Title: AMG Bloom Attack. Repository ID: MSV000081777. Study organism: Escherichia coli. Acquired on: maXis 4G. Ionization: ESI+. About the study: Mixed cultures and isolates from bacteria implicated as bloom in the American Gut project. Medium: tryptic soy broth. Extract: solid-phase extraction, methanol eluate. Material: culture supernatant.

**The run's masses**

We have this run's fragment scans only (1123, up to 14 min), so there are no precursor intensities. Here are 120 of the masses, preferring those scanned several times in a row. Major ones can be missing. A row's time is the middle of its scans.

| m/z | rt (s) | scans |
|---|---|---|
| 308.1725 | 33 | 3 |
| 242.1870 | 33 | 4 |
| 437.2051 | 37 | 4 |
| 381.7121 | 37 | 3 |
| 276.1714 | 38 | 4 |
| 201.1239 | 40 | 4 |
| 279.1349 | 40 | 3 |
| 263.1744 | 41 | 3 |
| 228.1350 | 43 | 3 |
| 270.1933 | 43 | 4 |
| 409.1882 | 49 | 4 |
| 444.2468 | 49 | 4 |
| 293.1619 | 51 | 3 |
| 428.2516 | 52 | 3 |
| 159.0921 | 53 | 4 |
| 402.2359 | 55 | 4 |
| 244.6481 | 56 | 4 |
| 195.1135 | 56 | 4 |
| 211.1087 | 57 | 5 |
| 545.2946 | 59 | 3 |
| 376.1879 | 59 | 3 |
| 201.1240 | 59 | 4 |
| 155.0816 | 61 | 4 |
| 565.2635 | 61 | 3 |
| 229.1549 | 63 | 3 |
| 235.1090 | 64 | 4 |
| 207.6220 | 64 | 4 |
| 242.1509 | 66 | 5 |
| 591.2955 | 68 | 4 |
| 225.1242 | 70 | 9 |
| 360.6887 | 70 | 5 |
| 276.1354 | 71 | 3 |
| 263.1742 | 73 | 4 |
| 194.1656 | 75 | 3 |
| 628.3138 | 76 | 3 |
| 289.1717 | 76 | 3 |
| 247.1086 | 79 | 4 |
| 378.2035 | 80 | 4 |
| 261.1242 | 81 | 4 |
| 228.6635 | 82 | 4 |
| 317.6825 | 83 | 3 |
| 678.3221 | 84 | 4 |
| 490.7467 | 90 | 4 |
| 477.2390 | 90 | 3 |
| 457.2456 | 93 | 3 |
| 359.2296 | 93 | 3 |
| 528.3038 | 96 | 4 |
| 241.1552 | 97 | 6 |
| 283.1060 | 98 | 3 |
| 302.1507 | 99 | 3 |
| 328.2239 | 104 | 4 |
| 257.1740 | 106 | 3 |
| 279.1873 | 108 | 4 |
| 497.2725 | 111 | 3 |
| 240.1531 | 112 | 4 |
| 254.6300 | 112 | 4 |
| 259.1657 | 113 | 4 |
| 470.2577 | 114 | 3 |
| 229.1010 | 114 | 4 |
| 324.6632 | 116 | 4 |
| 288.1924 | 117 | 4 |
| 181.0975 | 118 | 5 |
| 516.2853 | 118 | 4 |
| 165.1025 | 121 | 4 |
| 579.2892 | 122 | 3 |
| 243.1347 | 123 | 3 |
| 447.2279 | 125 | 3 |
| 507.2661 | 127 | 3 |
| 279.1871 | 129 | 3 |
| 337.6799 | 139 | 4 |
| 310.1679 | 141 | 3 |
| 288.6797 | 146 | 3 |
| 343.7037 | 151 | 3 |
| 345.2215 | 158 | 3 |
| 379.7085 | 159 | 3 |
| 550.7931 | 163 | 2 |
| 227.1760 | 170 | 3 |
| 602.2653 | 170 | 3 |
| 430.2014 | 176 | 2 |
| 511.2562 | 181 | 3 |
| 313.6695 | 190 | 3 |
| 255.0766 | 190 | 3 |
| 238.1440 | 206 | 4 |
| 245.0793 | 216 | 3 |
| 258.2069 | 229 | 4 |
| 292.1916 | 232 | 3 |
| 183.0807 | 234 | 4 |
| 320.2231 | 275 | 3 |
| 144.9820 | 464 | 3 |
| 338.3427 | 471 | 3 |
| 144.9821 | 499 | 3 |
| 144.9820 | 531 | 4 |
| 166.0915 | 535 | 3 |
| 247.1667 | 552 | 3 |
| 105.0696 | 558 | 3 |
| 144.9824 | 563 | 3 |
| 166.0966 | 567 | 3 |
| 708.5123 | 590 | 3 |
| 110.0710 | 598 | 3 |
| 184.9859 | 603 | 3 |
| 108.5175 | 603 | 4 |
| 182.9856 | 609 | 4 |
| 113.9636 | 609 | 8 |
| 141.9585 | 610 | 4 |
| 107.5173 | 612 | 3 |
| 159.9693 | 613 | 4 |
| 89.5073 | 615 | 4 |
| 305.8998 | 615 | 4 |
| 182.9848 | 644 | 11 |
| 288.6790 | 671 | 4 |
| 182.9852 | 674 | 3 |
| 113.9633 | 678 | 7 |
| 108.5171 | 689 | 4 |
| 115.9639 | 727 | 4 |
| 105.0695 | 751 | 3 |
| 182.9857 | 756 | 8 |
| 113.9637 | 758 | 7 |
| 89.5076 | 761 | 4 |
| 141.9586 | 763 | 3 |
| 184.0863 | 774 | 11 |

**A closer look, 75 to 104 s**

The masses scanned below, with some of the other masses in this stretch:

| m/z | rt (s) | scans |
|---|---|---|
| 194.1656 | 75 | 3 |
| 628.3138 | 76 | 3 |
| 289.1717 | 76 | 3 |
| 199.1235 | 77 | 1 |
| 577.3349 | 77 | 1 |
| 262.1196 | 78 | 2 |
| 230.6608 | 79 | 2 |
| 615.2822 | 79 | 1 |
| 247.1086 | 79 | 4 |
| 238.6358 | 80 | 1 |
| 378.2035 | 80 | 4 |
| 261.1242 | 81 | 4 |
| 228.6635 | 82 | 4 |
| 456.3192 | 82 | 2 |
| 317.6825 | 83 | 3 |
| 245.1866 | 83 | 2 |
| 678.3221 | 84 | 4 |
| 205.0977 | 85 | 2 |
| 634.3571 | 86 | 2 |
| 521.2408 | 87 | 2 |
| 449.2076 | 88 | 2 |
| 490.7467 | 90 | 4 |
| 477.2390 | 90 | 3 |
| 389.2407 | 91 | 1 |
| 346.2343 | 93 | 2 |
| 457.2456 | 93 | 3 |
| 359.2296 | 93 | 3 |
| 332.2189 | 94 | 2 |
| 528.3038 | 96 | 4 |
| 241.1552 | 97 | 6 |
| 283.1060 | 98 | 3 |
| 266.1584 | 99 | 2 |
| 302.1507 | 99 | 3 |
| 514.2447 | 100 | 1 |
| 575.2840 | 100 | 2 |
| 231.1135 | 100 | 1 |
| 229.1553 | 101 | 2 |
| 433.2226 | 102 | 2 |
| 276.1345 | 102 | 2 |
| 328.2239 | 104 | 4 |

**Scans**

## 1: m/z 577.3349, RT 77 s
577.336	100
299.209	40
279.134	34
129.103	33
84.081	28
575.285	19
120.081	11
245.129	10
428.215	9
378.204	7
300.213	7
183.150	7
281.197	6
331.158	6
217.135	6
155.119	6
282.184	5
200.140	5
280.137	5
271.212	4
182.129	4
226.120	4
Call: Peaks explained: 245.129 C14H17N2O2+, 129.103 C6H13N2O+, 120.081 C8H10N+, 84.081 C5H10N+. Likely formula C28H44N6O7 ([M+H]+, ion C28H45N6O7+).

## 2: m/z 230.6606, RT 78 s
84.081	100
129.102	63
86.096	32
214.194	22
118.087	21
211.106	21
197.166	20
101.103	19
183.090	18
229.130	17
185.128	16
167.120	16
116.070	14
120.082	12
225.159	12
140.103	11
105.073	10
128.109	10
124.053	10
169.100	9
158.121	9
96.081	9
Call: No formula scored well. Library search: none.

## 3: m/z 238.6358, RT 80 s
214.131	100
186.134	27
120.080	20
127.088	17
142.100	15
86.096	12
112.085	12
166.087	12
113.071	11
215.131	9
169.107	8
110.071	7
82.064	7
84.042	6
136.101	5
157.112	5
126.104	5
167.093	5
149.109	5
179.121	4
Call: No formula scored well. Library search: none.

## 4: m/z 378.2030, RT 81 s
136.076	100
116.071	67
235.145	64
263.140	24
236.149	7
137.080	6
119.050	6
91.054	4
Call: Assigned product ions: 235.145 C13H19N2O2+, 136.076 C8H10NO+, 116.071 C5H10NO2+. Likely Tyr-Val-Pro, CC(C)C(NC(=O)C(N)Cc1ccc(O)cc1)C(=O)N1CCCC1C(=O)O or a close isomer (C19H27N3O5, [M+H]+).

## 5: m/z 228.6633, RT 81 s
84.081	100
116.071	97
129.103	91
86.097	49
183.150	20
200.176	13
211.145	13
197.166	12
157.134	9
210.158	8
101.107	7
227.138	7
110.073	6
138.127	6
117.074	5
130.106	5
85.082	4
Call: No formula scored well. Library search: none.

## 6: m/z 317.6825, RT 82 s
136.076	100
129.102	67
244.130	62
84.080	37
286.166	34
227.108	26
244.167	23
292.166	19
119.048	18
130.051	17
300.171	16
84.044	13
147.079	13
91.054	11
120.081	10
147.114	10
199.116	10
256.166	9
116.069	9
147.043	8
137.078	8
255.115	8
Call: Fragments with one fitting formula: 91.054 C7H7+. No formula scored well. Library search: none.

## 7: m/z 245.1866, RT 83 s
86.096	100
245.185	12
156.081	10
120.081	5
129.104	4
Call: Assigned ions: 120.081 C8H10N+, 86.096 C5H12N+. Likely Leucylleucine, CC(C)CC(N)C(=O)NC(CC(C)C)C(=O)O or a close isomer (C12H24N2O3, [M+H]+).

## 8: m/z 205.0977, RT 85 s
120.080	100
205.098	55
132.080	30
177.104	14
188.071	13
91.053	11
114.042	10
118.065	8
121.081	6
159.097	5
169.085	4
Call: Neutral losses: NH3 to 188.071. Likely formula C11H12N2O2 ([M+H]+, ion C11H13N2O2+). A better scan would help confirm this.
Candidates for C11H12N2O2 [M+H]+, with the chance of each: O=C1CNC(=O)C(Cc2ccccc2)N1 (0.38) | 5-benzyl-1,3-diazinane-4,6-dione, O=C1NCNC(=O)C1Cc1ccccc1 (0.03) | none of these (0.59)

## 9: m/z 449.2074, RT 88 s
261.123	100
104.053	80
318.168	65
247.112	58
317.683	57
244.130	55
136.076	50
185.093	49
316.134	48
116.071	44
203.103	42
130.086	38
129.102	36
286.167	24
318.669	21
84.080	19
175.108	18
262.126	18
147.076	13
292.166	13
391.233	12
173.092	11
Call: Ion formula probably C18H33N4O7S+. A better scan would help confirm this.
Candidates for C18H32N4O7S [M+H]+, with the chance of each: CSCCC(NC(=O)C(NC(=O)C(N)C(C)O)C(C)O)C(=O)N1CCCC1C(=O)O (0.24) | none of these (0.76)

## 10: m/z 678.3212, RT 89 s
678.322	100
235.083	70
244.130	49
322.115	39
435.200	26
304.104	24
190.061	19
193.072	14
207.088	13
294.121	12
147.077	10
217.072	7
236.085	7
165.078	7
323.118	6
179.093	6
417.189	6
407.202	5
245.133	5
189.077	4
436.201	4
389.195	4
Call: Fragments: 294.121 C13H12N9+, 235.083 C10H11N4O3+, 207.088 C9H11N4O2+, 193.072 C8H9N4O2+, 190.061 C9H8N3O2+, 147.077 C5H11N2O3+. Ion formula probably C29H44N9O10+.

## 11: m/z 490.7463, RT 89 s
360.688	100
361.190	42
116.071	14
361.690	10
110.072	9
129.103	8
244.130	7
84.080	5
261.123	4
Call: Fragments with one fitting formula: 116.071 C5H10NO2+, 110.072 C5H8N3+. No formula scored well. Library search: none.

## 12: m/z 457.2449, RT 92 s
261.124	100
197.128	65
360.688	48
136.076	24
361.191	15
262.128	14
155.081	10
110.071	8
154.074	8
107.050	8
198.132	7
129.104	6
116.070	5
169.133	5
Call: Tentatively Mabetailiamide, CC(C)C1NC(=O)C2CCCN2C(=O)C(Cc2ccc(O)cc2)NC(=O)C2CCCN2C1=O or a related isomer (C24H32N4O5, [M+H]+). Likely class: Carboxylic acids and derivatives.

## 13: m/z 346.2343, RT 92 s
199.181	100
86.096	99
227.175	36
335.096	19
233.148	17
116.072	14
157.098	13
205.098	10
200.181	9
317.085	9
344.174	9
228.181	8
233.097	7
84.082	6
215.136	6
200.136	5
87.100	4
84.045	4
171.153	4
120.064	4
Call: Likely formula C16H31N3O5 ([M+H]+, ion C16H32N3O5+). A better scan would help confirm this.

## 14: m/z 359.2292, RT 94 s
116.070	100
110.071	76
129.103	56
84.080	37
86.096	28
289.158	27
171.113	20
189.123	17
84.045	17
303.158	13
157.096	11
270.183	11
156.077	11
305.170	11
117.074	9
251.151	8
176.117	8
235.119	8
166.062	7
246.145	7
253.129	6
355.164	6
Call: Ion formula probably C16H31N4O5+. Another ion of the same compound would help confirm this.

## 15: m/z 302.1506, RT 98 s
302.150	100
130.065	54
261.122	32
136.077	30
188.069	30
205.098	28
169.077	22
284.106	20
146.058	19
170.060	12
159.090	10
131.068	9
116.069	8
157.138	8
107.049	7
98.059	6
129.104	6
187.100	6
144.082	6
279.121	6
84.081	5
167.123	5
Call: Ion formula probably C16H20N3O3+. A better scan would help confirm this.

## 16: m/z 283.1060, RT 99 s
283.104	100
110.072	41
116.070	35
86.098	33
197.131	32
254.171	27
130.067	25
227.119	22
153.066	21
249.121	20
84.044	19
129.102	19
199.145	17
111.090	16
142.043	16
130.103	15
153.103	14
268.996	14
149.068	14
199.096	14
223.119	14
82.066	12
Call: Ion formula C14H16N2NaO3+; adduct and structure open. Another ion of the same compound would help confirm this.

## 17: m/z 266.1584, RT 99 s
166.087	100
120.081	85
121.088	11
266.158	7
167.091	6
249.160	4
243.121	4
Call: Ion formula probably C14H21N2O3+. What was isolated is the M+1 isotope of that ion.

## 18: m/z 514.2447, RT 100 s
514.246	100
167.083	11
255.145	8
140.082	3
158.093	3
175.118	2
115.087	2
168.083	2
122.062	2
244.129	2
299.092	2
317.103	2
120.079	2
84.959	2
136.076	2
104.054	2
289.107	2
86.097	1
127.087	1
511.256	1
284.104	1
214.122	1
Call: Likely formula C21H35N7O6S ([M+H]+, ion C21H36N7O6S+). A better scan would help confirm this.

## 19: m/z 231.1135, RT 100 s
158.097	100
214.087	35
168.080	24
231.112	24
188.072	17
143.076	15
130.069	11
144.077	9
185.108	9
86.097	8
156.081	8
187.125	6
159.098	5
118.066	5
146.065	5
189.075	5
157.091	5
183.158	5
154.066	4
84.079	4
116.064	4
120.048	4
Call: Neutral losses: NH3 to 214.087. [M+H]+ of C13H14N2O2, probably Tetrahydroharman-3-carboxylic acid, CC1NC(C(=O)O)Cc2c1[nH]c1ccccc21. A better scan would help confirm this.
Candidates for C13H14N2O2 [M+H]+, with the chance of each: Tetrahydroharman-3-carboxylic acid, CC1NC(C(=O)O)Cc2c1[nH]c1ccccc21 (0.77) | none of these (0.23)

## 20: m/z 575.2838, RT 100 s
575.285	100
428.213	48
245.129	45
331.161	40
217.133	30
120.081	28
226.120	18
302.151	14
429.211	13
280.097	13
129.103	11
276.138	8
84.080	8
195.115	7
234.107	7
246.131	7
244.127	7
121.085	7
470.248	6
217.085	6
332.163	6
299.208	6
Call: Assigned ions: 428.213 C18H30N5O7+, 331.161 C13H23N4O6+, 245.129 C14H17N2O2+, 217.133 C13H17N2O+. Likely NC(=O)CCC(NC(=O)C1CCCN1C(=O)C1CCCN1C(=O)C(N)Cc1ccccc1)C(=O)NC(CO)C(=O)O or a close isomer (C27H38N6O8, [M+H]+).

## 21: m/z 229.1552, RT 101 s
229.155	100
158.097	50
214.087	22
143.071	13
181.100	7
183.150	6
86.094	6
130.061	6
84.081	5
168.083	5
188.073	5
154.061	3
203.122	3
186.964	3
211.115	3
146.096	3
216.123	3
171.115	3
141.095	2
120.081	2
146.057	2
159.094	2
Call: Neutral losses: CH2O2 to 183.150. Ion formula probably C11H21N2O3+. A better scan would help confirm this.

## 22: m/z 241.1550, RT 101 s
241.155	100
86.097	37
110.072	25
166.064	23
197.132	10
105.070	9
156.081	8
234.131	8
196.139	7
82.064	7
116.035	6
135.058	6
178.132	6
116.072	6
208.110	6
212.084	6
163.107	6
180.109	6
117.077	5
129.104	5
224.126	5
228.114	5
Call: Neutral losses: C6H6 to 163.107. Ion formula probably C12H21N2O3+.

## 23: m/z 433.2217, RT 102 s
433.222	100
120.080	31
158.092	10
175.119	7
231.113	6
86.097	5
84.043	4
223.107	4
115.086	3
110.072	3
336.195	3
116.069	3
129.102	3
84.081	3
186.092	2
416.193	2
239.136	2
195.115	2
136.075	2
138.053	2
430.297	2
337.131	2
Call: Ion formula probably C20H29N6O5+. A better scan would help confirm this.
Candidates for C20H28N6O5 [M+H]+, with the chance of each: PyroGlu-Phe-Arg, NC(N)=NCCCC(NC(=O)C(Cc1ccccc1)NC(=O)C1CCC(=O)N1)C(=O)O (0.20) | none of these (0.80)

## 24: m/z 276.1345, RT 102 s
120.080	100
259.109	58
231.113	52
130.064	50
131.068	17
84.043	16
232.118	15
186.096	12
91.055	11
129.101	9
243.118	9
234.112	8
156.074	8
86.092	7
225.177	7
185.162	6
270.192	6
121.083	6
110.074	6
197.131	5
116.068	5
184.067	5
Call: Neutral losses: CH3NO to 231.113. Ion formula C14H18N3O3+; adduct and structure open. Likely class: Carboxylic acids and derivatives. A better scan would help confirm this.

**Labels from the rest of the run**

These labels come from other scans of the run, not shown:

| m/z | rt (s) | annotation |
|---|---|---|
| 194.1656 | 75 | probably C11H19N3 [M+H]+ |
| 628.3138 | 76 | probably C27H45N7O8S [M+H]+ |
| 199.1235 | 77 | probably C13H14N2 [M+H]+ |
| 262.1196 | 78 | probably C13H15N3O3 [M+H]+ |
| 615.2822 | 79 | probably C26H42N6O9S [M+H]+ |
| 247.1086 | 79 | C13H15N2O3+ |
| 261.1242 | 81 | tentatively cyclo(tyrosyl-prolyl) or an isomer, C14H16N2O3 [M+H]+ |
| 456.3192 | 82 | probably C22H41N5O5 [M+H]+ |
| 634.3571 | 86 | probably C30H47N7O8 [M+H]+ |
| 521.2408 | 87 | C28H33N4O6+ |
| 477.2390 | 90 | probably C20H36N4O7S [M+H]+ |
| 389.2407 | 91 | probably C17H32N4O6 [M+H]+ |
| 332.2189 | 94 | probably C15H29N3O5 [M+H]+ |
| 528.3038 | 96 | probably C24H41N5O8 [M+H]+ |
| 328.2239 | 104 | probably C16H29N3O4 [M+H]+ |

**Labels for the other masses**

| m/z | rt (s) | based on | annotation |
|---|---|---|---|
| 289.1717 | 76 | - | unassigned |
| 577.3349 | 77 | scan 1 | probably C28H44N6O7 [M+H]+ |
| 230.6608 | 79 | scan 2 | unassigned |
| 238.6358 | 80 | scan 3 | unassigned |
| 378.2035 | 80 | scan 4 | likely Tyr-Val-Pro or an isomer, C19H27N3O5 [M+H]+ |
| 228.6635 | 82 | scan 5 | unassigned |
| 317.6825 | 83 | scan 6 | unassigned |
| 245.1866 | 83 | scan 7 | likely Leucylleucine or an isomer, C12H24N2O3 [M+H]+ |
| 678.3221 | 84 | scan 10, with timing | tentatively C29H44N9O10+, though it may just be [M+2Na-H]+ of the molecule that gives 634.3571 (C30H47N7O8) |
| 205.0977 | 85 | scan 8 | probably C11H12N2O2 [M+H]+ |
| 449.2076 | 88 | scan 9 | tentatively C18H33N4O7S+ |
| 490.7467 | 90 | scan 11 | unassigned |
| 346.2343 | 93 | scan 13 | probably C16H31N3O5 [M+H]+ |
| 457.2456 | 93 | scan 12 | tentatively Mabetailiamide or an isomer, C24H32N4O5 [M+H]+ |
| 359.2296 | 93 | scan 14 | tentatively C16H31N4O5+ |
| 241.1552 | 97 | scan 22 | tentatively C12H21N2O3+ |
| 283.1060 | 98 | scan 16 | probably C14H16N2NaO3+ |
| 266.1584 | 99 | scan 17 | perhaps an isotope peak of C14H21N2O3+ |
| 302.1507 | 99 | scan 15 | tentatively C16H20N3O3+ |
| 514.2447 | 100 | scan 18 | probably C21H35N7O6S [M+H]+ |
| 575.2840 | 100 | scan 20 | likely NC(=O)CCC(NC(=O)C1CCCN1C(=O)C1CCCN1C(=O)C(N)Cc1ccccc1)C(=O)NC(CO)C(=O)O or an isomer, C27H38N6O8 [M+H]+ |
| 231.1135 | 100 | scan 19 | likely Tetrahydroharman-3-carboxylic acid, C13H14N2O2 [M+H]+ |
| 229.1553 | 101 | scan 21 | tentatively C11H21N2O3+ |
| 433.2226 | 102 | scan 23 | tentatively C20H29N6O5+ |
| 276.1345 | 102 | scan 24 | probably C14H18N3O3+ |